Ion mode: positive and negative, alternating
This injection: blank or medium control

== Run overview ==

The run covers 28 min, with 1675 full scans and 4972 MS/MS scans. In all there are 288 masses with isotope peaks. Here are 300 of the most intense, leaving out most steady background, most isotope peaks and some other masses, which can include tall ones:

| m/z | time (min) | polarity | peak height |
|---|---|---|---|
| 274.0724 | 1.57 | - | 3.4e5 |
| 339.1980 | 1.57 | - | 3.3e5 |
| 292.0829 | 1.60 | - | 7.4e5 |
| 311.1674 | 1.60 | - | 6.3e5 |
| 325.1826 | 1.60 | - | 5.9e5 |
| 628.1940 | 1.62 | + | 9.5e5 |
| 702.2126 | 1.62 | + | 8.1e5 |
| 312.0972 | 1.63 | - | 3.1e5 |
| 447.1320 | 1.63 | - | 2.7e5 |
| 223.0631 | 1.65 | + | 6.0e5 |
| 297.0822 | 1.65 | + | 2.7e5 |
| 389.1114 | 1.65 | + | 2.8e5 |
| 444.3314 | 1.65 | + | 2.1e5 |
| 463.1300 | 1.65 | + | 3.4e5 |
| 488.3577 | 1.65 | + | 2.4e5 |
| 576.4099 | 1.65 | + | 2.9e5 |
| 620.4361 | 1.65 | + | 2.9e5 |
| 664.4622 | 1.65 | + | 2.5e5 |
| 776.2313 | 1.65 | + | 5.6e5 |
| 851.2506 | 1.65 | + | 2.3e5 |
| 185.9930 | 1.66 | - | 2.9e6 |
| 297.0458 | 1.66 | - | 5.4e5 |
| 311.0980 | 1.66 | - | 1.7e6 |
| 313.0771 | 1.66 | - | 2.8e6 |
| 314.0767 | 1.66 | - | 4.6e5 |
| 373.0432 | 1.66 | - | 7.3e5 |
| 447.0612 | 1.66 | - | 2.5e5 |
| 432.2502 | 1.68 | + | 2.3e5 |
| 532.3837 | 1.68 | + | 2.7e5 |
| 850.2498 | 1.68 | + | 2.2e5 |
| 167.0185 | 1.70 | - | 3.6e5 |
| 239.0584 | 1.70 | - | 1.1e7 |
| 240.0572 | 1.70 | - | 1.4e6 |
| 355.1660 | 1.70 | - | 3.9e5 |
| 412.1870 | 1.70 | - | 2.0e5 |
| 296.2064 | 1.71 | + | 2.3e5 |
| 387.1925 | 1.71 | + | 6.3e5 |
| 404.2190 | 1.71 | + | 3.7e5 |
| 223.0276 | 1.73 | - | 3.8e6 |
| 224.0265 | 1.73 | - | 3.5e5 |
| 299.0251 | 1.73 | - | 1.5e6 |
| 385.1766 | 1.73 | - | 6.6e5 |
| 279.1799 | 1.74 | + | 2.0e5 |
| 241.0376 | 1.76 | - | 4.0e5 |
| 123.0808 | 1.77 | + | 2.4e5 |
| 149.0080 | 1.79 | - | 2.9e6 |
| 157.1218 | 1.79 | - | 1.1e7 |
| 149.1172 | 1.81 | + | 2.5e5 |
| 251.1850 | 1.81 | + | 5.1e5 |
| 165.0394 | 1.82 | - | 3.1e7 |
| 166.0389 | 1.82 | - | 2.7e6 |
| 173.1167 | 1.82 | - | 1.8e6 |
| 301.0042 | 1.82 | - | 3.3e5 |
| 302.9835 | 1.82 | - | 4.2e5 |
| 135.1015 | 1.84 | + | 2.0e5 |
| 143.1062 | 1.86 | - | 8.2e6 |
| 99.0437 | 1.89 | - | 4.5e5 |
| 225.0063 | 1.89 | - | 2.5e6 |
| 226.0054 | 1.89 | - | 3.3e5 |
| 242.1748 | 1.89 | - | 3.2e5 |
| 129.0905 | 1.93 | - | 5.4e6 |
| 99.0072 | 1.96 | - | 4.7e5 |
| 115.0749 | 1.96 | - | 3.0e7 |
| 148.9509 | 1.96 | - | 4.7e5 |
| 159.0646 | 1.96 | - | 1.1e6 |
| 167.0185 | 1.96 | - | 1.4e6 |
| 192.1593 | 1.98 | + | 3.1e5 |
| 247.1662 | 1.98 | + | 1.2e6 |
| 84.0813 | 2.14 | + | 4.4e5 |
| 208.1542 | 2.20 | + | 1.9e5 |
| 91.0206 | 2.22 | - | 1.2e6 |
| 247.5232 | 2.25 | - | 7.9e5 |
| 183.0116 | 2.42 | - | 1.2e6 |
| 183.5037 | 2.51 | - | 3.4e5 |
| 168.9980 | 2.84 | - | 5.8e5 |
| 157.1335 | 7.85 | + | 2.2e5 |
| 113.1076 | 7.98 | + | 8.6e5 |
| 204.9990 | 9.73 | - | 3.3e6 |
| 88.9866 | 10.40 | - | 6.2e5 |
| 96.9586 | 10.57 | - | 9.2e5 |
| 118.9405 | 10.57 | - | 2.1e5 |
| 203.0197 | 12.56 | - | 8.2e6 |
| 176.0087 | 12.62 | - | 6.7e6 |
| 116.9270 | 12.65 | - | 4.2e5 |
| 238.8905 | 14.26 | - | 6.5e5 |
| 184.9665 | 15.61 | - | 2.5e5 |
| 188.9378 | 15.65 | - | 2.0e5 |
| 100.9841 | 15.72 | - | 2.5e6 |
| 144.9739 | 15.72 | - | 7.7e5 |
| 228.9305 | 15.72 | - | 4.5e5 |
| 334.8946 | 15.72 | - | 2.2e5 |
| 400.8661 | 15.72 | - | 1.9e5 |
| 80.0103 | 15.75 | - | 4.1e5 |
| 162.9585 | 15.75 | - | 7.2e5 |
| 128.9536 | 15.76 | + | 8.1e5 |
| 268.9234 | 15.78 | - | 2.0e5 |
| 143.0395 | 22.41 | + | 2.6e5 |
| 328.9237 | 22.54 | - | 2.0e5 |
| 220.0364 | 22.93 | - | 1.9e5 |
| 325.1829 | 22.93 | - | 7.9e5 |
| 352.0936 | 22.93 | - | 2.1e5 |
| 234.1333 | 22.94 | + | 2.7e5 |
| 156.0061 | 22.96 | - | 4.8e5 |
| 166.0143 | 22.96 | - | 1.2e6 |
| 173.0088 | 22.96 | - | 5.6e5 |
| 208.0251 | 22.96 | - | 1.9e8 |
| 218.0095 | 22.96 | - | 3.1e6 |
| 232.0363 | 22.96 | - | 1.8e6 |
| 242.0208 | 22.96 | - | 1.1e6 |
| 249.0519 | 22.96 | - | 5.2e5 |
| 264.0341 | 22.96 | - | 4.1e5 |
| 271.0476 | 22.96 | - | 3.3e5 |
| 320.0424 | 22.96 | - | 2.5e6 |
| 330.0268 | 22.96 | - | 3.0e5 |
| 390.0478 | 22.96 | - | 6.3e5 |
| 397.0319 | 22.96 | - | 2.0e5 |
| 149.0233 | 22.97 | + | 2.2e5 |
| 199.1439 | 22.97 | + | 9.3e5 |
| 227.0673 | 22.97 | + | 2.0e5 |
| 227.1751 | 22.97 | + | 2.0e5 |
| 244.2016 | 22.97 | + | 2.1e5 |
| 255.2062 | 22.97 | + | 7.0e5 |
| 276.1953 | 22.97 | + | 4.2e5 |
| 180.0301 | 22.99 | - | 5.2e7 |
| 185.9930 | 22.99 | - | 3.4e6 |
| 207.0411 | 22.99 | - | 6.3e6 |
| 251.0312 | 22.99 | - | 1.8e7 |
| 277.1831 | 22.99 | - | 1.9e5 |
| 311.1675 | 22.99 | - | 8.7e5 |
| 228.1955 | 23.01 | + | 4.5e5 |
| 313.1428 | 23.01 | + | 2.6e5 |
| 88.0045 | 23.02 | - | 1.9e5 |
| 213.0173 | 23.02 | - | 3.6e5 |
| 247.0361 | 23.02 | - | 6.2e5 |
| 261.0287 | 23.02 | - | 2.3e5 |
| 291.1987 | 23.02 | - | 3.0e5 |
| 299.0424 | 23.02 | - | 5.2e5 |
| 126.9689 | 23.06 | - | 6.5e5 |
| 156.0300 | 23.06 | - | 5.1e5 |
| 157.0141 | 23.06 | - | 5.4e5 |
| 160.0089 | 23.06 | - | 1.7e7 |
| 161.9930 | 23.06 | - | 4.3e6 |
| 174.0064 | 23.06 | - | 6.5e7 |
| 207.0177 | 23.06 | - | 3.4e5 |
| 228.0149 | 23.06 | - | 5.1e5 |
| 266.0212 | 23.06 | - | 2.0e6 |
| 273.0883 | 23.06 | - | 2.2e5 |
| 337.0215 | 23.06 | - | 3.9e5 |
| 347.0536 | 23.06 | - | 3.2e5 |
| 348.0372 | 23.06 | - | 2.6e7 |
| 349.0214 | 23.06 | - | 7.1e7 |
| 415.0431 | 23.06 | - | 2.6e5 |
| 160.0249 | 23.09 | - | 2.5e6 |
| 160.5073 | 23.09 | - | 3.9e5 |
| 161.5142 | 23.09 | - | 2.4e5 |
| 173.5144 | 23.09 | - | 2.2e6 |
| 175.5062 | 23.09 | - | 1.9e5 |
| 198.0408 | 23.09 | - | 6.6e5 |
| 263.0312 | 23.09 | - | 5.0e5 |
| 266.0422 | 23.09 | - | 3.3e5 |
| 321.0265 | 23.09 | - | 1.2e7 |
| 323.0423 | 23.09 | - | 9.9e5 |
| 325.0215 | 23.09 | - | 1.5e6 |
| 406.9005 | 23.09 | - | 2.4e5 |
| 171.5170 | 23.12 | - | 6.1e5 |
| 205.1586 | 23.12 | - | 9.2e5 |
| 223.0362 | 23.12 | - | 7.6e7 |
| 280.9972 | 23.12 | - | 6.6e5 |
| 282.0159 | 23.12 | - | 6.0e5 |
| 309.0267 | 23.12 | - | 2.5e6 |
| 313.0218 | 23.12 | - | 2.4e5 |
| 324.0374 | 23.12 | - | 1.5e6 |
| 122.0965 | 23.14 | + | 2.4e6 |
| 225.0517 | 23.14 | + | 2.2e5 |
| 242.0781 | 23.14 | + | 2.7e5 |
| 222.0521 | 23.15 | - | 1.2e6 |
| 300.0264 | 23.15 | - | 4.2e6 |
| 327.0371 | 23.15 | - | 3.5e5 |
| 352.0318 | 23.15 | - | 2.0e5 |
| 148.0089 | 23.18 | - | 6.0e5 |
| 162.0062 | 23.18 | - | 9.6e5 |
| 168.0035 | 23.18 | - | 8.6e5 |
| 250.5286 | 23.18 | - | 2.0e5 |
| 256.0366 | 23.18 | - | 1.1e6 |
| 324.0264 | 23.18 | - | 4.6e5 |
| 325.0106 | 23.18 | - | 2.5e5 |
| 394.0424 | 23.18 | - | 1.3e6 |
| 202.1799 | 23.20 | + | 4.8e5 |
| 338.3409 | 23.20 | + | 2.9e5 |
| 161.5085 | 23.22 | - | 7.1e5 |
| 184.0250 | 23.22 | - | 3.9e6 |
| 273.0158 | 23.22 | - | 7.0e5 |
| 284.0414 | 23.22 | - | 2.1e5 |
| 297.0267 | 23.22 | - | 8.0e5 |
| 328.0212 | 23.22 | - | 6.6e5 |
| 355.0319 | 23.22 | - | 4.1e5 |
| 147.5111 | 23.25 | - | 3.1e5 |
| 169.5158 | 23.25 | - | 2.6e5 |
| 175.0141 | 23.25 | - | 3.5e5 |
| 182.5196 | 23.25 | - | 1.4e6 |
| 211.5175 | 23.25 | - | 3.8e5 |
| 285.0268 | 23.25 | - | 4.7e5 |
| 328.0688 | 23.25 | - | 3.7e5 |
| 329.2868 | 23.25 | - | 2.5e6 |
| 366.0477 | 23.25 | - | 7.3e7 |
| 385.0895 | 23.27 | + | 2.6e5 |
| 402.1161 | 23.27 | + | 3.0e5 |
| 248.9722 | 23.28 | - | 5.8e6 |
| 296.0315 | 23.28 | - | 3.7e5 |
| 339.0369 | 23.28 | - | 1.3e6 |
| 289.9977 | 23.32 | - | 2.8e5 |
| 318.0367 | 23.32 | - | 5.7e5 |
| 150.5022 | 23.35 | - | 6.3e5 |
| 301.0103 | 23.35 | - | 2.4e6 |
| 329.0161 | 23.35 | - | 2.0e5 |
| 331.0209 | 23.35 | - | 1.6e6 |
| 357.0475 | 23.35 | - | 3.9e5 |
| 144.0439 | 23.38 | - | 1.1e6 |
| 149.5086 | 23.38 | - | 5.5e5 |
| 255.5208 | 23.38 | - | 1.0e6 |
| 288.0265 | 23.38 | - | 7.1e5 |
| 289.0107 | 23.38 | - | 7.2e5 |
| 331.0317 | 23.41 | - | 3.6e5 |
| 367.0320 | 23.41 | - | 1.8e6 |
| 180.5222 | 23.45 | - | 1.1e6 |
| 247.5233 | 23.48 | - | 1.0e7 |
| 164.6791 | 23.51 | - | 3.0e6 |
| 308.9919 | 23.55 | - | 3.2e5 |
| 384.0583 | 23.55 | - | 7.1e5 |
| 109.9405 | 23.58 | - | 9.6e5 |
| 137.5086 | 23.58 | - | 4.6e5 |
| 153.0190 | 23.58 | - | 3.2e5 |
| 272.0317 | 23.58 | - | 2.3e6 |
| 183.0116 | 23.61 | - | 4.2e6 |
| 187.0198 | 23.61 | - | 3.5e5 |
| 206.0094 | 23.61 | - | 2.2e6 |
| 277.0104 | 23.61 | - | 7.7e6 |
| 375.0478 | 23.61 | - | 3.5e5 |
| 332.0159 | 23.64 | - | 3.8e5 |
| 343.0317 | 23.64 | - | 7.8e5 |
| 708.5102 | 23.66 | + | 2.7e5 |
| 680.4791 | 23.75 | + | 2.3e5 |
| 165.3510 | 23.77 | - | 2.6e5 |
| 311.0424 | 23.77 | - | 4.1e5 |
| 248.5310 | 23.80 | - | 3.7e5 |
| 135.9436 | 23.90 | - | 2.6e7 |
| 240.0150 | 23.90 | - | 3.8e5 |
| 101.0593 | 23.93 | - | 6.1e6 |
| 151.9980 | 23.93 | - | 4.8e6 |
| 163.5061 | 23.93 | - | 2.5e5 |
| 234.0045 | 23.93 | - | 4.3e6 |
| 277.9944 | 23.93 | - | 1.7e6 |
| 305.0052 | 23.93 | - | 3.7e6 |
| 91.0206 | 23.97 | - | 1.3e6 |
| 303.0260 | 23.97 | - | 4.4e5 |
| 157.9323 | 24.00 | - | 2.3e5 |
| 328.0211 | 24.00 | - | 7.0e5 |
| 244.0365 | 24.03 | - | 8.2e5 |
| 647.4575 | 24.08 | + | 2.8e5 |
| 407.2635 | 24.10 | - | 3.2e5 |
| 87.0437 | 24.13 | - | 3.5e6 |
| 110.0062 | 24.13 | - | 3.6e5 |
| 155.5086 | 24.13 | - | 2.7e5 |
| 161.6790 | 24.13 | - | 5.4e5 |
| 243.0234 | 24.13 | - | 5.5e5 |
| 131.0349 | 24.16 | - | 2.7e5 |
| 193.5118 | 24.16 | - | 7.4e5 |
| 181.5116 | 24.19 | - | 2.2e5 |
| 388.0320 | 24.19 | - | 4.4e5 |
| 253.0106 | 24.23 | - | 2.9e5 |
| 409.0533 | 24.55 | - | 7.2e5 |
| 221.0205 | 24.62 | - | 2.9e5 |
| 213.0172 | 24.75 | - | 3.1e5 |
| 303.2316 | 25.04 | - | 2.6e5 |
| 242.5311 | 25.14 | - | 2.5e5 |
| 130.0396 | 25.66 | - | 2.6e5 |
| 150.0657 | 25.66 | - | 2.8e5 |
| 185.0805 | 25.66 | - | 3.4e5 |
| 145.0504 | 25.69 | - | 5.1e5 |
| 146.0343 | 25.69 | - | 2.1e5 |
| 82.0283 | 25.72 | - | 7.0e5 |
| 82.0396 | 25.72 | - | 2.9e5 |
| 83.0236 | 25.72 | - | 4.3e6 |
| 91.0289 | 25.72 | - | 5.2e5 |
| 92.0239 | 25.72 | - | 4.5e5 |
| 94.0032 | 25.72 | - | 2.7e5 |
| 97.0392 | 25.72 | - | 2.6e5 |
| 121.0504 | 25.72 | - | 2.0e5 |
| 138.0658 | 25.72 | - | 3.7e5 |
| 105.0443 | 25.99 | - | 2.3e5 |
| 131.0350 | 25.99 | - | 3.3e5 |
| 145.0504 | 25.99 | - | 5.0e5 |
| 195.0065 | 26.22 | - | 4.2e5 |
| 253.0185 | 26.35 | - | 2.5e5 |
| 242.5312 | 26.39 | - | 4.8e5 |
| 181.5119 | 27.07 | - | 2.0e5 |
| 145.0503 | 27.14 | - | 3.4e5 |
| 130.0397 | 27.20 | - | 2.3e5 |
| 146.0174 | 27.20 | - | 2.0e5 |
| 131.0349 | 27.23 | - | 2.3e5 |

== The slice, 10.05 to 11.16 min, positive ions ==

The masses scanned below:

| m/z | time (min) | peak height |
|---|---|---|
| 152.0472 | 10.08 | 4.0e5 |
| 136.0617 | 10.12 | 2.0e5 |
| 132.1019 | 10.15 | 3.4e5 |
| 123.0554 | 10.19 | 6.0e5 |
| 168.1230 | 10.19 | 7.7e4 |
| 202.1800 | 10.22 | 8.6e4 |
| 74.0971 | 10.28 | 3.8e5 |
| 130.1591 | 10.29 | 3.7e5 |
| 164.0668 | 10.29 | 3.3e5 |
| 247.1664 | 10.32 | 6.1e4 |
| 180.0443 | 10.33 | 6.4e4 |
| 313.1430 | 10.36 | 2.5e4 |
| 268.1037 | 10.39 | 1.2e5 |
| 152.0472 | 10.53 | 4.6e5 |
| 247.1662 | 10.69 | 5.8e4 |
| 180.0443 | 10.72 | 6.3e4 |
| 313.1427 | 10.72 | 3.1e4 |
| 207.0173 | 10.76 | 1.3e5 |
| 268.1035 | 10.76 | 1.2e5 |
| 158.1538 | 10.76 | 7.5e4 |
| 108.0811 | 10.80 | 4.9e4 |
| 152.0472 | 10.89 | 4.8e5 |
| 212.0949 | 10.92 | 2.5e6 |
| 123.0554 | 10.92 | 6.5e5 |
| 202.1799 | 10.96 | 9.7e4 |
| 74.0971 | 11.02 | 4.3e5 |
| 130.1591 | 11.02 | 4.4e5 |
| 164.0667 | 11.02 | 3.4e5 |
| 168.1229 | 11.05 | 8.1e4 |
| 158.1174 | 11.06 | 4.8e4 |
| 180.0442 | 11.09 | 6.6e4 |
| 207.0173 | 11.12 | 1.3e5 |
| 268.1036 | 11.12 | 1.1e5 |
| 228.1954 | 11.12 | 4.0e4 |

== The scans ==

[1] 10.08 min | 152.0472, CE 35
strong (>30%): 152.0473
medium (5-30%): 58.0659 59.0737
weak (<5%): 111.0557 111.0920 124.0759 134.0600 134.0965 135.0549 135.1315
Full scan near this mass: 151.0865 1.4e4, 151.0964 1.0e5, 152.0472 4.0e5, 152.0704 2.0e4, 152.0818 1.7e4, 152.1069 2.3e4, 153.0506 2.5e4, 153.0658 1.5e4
Ion C6H11KNO+, likely [M+K]+ of C6H11NO; structure open. This ion alone may not settle the call.

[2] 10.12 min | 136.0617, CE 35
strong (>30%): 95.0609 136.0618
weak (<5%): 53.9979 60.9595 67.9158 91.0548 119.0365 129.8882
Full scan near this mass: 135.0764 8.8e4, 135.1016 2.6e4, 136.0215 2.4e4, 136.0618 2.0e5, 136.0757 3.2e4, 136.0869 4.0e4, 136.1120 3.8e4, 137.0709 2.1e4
By mass alone: 95.0609 C5H7N2+, 91.0548 C7H7+. Formula: undetermined. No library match.

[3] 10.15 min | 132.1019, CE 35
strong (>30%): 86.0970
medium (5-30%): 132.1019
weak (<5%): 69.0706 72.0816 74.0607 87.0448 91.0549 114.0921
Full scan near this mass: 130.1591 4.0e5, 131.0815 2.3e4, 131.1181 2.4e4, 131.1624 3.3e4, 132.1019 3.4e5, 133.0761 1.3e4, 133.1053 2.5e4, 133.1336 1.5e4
Losses from the precursor: CH2O2 to 86.0970. Tentatively Isoleucine, CCC(C)C(N)C(=O)O or a related isomer (C6H13NO2, [M+H]+).
Possible structures for C6H13NO2 [M+H]+ (probability):
  Isoleucine, CCC(C)C(N)C(=O)O (26%)
  Leucine, CC(C)CC(N)C(=O)O (9%)
  Norleucine, CCCCC(N)C(=O)O (3%)
  something else (62%)

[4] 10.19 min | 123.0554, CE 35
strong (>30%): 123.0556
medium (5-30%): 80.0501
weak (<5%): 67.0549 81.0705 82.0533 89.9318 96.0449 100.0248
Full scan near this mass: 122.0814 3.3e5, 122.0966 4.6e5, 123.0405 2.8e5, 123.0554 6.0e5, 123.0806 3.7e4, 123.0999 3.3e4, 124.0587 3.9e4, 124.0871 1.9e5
Losses from the precursor: HCN to 96.0449, HNCO to 80.0501. Tentatively Nicotinamide, NC(=O)c1cccnc1 or a related isomer (C6H6N2O, [M+H]+).
Possible structures for C6H6N2O [M+H]+ (probability):
  Nicotinamide, NC(=O)c1cccnc1 (33%)
  4H-pyridine-4-carboxamide, NC(=O)C1C=C=NC=C1 (5%)
  something else (62%)

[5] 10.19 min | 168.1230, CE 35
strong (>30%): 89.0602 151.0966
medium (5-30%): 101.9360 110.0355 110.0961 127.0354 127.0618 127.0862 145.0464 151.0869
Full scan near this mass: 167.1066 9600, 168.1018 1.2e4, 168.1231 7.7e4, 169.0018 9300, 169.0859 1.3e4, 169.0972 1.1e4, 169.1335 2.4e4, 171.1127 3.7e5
Losses from the precursor: NH3 to 151.0966. Tentatively Triethylene glycol, OCCOCCOCCO or a related isomer (C6H14O4, [M+NH4]+). Class: Organooxygen compounds.
Possible structures for C6H14O4 [M+NH4]+ (probability):
  Triethylene glycol, OCCOCCOCCO (49%)
  something else (51%)

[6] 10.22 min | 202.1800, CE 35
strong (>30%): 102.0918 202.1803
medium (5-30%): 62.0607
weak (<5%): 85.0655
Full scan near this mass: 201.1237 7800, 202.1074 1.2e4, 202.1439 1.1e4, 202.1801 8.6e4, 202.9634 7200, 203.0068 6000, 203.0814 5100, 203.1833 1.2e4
Tentatively 4-Hydroxy-1-(2-hydroxyethyl)-2,2,6,6-tetramethylpiperidine, CC1(C)CC(O)CC(C)(C)N1CCO or a related isomer (C11H23NO2, [M+H]+).
Possible structures for C11H23NO2 [M+H]+ (probability):
  4-Hydroxy-1-(2-hydroxyethyl)-2,2,6,6-tetramethylpiperidine, CC1(C)CC(O)CC(C)(C)N1CCO (39%)
  1-(2-hydroxyethyl)-2,2,5,6-tetramethylpiperidin-4-ol, CC1C(O)CC(C)(C)N(CCO)C1C (4%)
  1-(2-hydroxyethyl)-2,2,5,5-tetramethylpiperidin-4-ol, CC1(C)CN(CCO)C(C)(C)CC1O (4%)
  something else (53%)

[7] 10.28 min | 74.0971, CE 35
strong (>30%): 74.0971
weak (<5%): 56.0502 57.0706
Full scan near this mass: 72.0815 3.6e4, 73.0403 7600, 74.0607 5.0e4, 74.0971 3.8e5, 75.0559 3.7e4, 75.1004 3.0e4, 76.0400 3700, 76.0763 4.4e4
Losses from the precursor: NH3 to 57.0706. Tentative composition C4H12N+.

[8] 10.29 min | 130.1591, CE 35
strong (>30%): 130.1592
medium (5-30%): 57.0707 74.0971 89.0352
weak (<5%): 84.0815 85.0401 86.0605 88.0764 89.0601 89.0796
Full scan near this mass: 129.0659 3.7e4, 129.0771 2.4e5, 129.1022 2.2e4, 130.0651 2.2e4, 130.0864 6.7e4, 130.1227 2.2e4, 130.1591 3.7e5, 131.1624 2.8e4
Losses from the precursor: C4H8 to 74.0971. Ion formula C8H20N+; adduct and structure open.

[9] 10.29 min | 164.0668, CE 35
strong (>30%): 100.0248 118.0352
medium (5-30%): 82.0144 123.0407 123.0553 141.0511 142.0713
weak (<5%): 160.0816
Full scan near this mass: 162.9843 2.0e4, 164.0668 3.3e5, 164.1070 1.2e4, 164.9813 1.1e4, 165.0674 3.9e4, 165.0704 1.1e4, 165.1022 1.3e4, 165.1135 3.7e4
Likely magnesium adduct ion: MgC6H10N3O+.

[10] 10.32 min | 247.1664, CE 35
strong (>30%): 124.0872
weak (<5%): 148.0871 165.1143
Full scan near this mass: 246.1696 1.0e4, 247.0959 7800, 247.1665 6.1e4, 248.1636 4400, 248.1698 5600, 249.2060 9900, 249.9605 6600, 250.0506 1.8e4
Tentative composition C12H19N6+.

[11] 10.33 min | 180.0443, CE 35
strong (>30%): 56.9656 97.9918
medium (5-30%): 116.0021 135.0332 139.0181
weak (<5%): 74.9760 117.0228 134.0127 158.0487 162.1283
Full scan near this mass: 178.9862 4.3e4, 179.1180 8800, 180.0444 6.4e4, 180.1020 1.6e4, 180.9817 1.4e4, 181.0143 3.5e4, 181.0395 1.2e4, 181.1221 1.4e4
Likely calcium adduct ion: CaC6H10N3O+.

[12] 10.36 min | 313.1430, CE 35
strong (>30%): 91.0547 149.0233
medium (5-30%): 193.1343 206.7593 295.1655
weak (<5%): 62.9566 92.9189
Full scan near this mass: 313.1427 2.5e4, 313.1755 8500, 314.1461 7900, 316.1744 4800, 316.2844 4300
[M+H]+ of C19H20O4; probably Benzyl butyl phthalate, CCCCOC(=O)c1ccccc1C(=O)OCc1ccccc1 or a near isomer.

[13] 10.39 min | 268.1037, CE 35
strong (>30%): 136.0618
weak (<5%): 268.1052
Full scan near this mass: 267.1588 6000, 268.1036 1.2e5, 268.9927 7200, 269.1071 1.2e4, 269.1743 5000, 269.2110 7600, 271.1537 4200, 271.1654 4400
Losses from the precursor: C5H8O4 to 136.0618. Candidate ion formulas, none certain: C9H18NO8+ 0.69. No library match.

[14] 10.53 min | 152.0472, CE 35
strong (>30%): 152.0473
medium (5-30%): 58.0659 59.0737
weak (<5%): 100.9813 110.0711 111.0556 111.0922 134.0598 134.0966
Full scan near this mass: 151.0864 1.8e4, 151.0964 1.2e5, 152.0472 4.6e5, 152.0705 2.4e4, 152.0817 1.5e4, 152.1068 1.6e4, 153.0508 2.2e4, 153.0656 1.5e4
[M+K]+ of C6H11NO; best candidate, uncertain: Caprolactam, OC1=NCCCCC1. This ion alone may not settle the call.

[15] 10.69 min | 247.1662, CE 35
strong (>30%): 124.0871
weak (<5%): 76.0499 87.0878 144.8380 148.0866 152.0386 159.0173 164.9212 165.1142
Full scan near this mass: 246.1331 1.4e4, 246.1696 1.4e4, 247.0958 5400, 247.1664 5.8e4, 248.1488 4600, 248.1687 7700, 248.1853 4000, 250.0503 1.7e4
Tentative composition C12H19N6+.

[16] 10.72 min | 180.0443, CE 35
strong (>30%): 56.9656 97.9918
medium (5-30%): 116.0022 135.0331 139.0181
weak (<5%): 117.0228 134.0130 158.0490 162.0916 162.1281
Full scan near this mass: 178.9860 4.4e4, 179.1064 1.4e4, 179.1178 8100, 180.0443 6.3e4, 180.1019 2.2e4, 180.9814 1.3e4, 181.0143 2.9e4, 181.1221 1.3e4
Likely calcium adduct ion: CaC6H10N3O+.

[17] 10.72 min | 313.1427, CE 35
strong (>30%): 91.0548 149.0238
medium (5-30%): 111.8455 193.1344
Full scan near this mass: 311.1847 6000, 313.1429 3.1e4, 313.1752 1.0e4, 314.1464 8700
[M+H]+ of C19H20O4; probably Benzyl butyl phthalate, CCCCOC(=O)c1ccccc1C(=O)OCc1ccccc1 or a near isomer. Class: Benzene and substituted derivatives.

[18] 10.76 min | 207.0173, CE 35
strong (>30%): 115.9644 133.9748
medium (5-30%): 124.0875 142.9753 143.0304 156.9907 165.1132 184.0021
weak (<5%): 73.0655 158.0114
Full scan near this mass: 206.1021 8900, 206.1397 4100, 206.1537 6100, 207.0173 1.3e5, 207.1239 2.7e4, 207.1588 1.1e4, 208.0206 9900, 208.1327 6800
Likely inorganic or metal-containing ion. A better scan would help confirm this.

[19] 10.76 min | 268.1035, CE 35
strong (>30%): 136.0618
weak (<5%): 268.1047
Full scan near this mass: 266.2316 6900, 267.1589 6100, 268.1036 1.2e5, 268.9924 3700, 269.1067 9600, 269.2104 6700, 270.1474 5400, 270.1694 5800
Losses from the precursor: C5H8O4 to 136.0618. Candidate ion formulas, none certain: C9H18NO8+ 0.80. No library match.

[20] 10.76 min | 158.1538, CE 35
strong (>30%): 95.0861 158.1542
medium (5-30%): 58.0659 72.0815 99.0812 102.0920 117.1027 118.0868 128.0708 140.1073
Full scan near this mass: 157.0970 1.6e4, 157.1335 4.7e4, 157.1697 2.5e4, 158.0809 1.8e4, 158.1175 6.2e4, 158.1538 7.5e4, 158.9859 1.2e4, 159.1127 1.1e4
Ion C9H20NO+, likely [M+H]+ of C9H19NO; structure open. The spectrum may be mixed.

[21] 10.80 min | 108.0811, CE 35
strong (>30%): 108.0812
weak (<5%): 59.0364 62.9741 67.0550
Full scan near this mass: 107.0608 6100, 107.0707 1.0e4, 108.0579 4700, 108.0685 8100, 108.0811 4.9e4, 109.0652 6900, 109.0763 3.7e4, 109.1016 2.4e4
Ion formula C7H10N+; adduct and structure open.

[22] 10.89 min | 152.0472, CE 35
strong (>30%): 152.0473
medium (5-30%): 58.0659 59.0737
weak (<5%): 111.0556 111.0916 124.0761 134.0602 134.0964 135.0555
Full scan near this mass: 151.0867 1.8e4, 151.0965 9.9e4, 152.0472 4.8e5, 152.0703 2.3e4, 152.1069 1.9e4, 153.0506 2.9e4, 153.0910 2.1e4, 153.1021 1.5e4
[M+K]+ of C6H11NO; best candidate, uncertain: Caprolactam, OC1=NCCCCC1. This ion alone may not settle the call.

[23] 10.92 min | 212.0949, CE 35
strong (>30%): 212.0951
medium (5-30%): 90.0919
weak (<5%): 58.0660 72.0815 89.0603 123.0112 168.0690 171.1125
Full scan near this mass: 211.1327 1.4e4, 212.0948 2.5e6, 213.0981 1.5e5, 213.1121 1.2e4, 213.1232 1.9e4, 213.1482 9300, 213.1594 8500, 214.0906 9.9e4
Ion formula C7H18NO4S+; adduct and structure open.

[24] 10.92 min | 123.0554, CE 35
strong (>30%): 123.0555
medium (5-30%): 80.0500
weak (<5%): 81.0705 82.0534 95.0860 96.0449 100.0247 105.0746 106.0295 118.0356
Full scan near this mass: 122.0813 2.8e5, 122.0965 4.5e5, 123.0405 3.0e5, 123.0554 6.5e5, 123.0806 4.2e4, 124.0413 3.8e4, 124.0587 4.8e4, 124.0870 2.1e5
Losses from the precursor: NH3 to 106.0295, HCN to 96.0449, HNCO to 80.0500. Likely Nicotinamide, NC(=O)c1cccnc1 (C6H6N2O, [M+H]+). A better scan would help confirm this.
Possible structures for C6H6N2O [M+H]+ (probability):
  Nicotinamide, NC(=O)c1cccnc1 (82%)
  Isonicotinamide, NC(=O)c1ccncc1 (5%)
  something else (13%)

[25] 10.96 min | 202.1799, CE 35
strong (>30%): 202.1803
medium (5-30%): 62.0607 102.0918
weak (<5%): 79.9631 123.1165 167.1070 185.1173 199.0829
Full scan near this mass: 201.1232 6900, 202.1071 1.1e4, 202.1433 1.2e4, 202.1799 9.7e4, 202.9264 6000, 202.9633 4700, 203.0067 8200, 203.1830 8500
Tentatively 4-Hydroxy-1-(2-hydroxyethyl)-2,2,6,6-tetramethylpiperidine, CC1(C)CC(O)CC(C)(C)N1CCO or a related isomer (C11H23NO2, [M+H]+). Class: Piperidines.
Possible structures for C11H23NO2 [M+H]+ (probability):
  4-Hydroxy-1-(2-hydroxyethyl)-2,2,6,6-tetramethylpiperidine, CC1(C)CC(O)CC(C)(C)N1CCO (38%)
  1-(2-hydroxyethyl)-2,2,5,6-tetramethylpiperidin-4-ol, CC1C(O)CC(C)(C)N(CCO)C1C (4%)
  1-(2-hydroxyethyl)-2,2,5,5-tetramethylpiperidin-4-ol, CC1(C)CN(CCO)C(C)(C)CC1O (4%)
  something else (54%)

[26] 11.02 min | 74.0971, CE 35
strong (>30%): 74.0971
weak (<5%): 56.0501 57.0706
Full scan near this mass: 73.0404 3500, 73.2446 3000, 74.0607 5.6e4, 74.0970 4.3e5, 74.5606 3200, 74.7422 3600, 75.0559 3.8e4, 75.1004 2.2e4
Losses from the precursor: NH3 to 57.0706. Tentative composition C4H12N+. Class: Organonitrogen compounds.

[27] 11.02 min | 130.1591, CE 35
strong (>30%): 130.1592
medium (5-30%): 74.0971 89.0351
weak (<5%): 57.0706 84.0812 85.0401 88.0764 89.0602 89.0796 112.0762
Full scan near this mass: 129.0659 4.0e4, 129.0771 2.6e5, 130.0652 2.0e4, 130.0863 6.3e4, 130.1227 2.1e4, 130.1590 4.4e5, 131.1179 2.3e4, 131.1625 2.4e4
Losses from the precursor: C4H8 to 74.0971. Ion formula C8H20N+; adduct and structure open.

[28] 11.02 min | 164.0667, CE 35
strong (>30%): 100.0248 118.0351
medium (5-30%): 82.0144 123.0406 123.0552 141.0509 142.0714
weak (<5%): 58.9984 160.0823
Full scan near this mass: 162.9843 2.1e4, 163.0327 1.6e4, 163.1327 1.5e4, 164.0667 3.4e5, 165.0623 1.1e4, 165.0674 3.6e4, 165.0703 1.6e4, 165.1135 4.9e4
Likely magnesium adduct ion: MgC6H10N3O+.

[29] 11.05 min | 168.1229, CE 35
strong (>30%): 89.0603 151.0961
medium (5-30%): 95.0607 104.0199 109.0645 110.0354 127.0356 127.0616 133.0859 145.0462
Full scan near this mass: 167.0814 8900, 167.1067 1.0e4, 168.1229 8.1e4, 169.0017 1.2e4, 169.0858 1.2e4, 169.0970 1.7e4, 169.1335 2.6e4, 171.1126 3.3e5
Losses from the precursor: NH3 to 151.0961, H2O + NH3 to 133.0859. Ion formula C6H18NO4+; adduct and structure open. A better scan would help confirm this.

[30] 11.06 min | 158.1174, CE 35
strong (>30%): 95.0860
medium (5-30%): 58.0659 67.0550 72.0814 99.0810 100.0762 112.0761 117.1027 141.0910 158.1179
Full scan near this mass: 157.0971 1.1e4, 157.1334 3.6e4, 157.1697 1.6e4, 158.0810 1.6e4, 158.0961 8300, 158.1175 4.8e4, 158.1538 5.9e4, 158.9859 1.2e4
Ion formula C8H16NO2+; adduct and structure open.
Possible structures for C8H15NO2 [M+H]+ (probability):
  tranexamic acid, NCC1CCC(C(=O)O)CC1 (25%)
  something else (75%)

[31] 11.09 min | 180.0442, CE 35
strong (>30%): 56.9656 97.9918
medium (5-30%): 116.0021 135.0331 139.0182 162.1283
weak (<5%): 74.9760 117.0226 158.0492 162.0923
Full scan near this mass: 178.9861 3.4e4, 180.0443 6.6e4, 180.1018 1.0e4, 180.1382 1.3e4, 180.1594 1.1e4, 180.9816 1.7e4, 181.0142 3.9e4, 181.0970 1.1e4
Likely calcium adduct ion: CaC6H10N3O+.

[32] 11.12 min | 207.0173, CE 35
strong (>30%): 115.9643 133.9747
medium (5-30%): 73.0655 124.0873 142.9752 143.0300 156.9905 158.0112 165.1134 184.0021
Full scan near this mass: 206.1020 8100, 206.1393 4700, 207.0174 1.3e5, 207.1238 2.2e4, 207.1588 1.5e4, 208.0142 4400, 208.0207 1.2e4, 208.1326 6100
Likely inorganic or metal-containing ion. A better scan would help confirm this.

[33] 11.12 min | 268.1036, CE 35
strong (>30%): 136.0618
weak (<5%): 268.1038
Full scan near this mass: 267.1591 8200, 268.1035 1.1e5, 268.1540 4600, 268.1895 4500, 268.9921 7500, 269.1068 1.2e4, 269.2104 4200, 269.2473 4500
Losses from the precursor: C5H8O4 to 136.0618. Tentative composition C10H14N5O4+.
Possible structures for C10H13N5O4 [M+H]+ (probability):
  Adenosine, Nc1ncnc2c1ncn2C1OC(CO)C(O)C1O (34%)
  something else (66%)

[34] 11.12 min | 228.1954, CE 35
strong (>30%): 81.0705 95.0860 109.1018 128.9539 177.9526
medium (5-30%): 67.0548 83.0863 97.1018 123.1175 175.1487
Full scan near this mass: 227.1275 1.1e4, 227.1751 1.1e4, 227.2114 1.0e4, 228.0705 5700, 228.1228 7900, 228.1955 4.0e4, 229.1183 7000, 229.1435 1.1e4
Tentative composition C13H26NO2+.

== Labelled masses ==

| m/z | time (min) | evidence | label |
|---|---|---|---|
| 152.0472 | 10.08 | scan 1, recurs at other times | probably C6H11NO [M+K]+ (perhaps background, or a peak's tail) |
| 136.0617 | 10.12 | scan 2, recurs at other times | unknown (perhaps background, or a peak's tail) |
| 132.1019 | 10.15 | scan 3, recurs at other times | tentatively Isoleucine or an isomer, C6H13NO2 [M+H]+ (perhaps background, or a peak's tail) |
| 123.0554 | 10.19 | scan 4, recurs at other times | tentatively Nicotinamide or an isomer, C6H6N2O [M+H]+ (perhaps background, or a peak's tail) |
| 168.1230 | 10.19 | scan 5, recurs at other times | tentatively Triethylene glycol or an isomer, C6H14O4 [M+NH4]+, usually a lab contaminant (perhaps background, or a peak's tail) |
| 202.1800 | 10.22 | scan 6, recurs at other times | tentatively 4-Hydroxy-1-(2-hydroxyethyl)-2,2,6,6-tetramethylpiperidine or an isomer, C11H23NO2 [M+H]+, usually a lab contaminant (perhaps background, or a peak's tail) |
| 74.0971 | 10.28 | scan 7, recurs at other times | tentatively C4H12N+ (perhaps background, or a peak's tail) |
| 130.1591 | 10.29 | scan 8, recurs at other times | probably C8H20N+ (perhaps background, or a peak's tail) |
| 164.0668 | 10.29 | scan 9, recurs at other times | probably a magnesium adduct ion (perhaps background, or a peak's tail) |
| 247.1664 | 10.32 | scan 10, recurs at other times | tentatively C12H19N6+ (perhaps background, or a peak's tail) |
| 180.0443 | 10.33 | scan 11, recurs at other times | probably a calcium adduct ion (perhaps background, or a peak's tail) |
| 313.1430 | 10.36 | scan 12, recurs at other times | likely Benzyl butyl phthalate or an isomer, C19H20O4 [M+H]+, usually a lab contaminant (perhaps background, or a peak's tail) |
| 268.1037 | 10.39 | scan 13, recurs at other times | unknown (perhaps background, or a peak's tail) |
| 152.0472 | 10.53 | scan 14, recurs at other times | tentatively Caprolactam, C6H11NO [M+K]+, usually a lab contaminant (perhaps background, or a peak's tail) |
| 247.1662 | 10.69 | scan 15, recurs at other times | tentatively C12H19N6+ (perhaps background, or a peak's tail) |
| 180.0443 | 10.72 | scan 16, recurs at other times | probably a calcium adduct ion (perhaps background, or a peak's tail) |
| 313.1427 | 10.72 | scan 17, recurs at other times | likely Benzyl butyl phthalate or an isomer, C19H20O4 [M+H]+, usually a lab contaminant (perhaps background, or a peak's tail) |
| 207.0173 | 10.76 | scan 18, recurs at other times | probably an inorganic or metal-containing ion (perhaps background, or a peak's tail) |
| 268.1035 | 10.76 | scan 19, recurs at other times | unknown (perhaps background, or a peak's tail) |
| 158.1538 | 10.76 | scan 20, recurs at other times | probably C9H19NO [M+H]+ (the spectrum may be mixed) (perhaps background, or a peak's tail) |
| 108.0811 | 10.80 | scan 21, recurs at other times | probably C7H10N+ (perhaps background, or a peak's tail) |
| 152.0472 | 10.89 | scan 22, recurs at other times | tentatively Caprolactam, C6H11NO [M+K]+, usually a lab contaminant (perhaps background, or a peak's tail) |
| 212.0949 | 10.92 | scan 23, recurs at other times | C7H18NO4S+ (perhaps background, or a peak's tail) |
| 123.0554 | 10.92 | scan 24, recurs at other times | likely Nicotinamide, C6H6N2O [M+H]+ (perhaps background, or a peak's tail) |
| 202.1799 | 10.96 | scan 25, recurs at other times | tentatively 4-Hydroxy-1-(2-hydroxyethyl)-2,2,6,6-tetramethylpiperidine or an isomer, C11H23NO2 [M+H]+, usually a lab contaminant (perhaps background, or a peak's tail) |
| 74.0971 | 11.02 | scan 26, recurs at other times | tentatively C4H12N+ (perhaps background, or a peak's tail) |
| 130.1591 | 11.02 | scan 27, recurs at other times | probably C8H20N+ (perhaps background, or a peak's tail) |
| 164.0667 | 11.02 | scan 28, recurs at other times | probably a magnesium adduct ion (perhaps background, or a peak's tail) |
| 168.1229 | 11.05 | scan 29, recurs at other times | probably C6H18NO4+ (perhaps background, or a peak's tail) |
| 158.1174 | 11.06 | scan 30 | C8H16NO2+ |
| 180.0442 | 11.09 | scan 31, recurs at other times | probably a calcium adduct ion (perhaps background, or a peak's tail) |
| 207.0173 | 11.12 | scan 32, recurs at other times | probably an inorganic or metal-containing ion (perhaps background, or a peak's tail) |
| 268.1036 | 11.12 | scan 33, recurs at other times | tentatively C10H14N5O4+ (perhaps background, or a peak's tail) |
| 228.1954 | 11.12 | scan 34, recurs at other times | tentatively C13H26NO2+ (perhaps background, or a peak's tail) |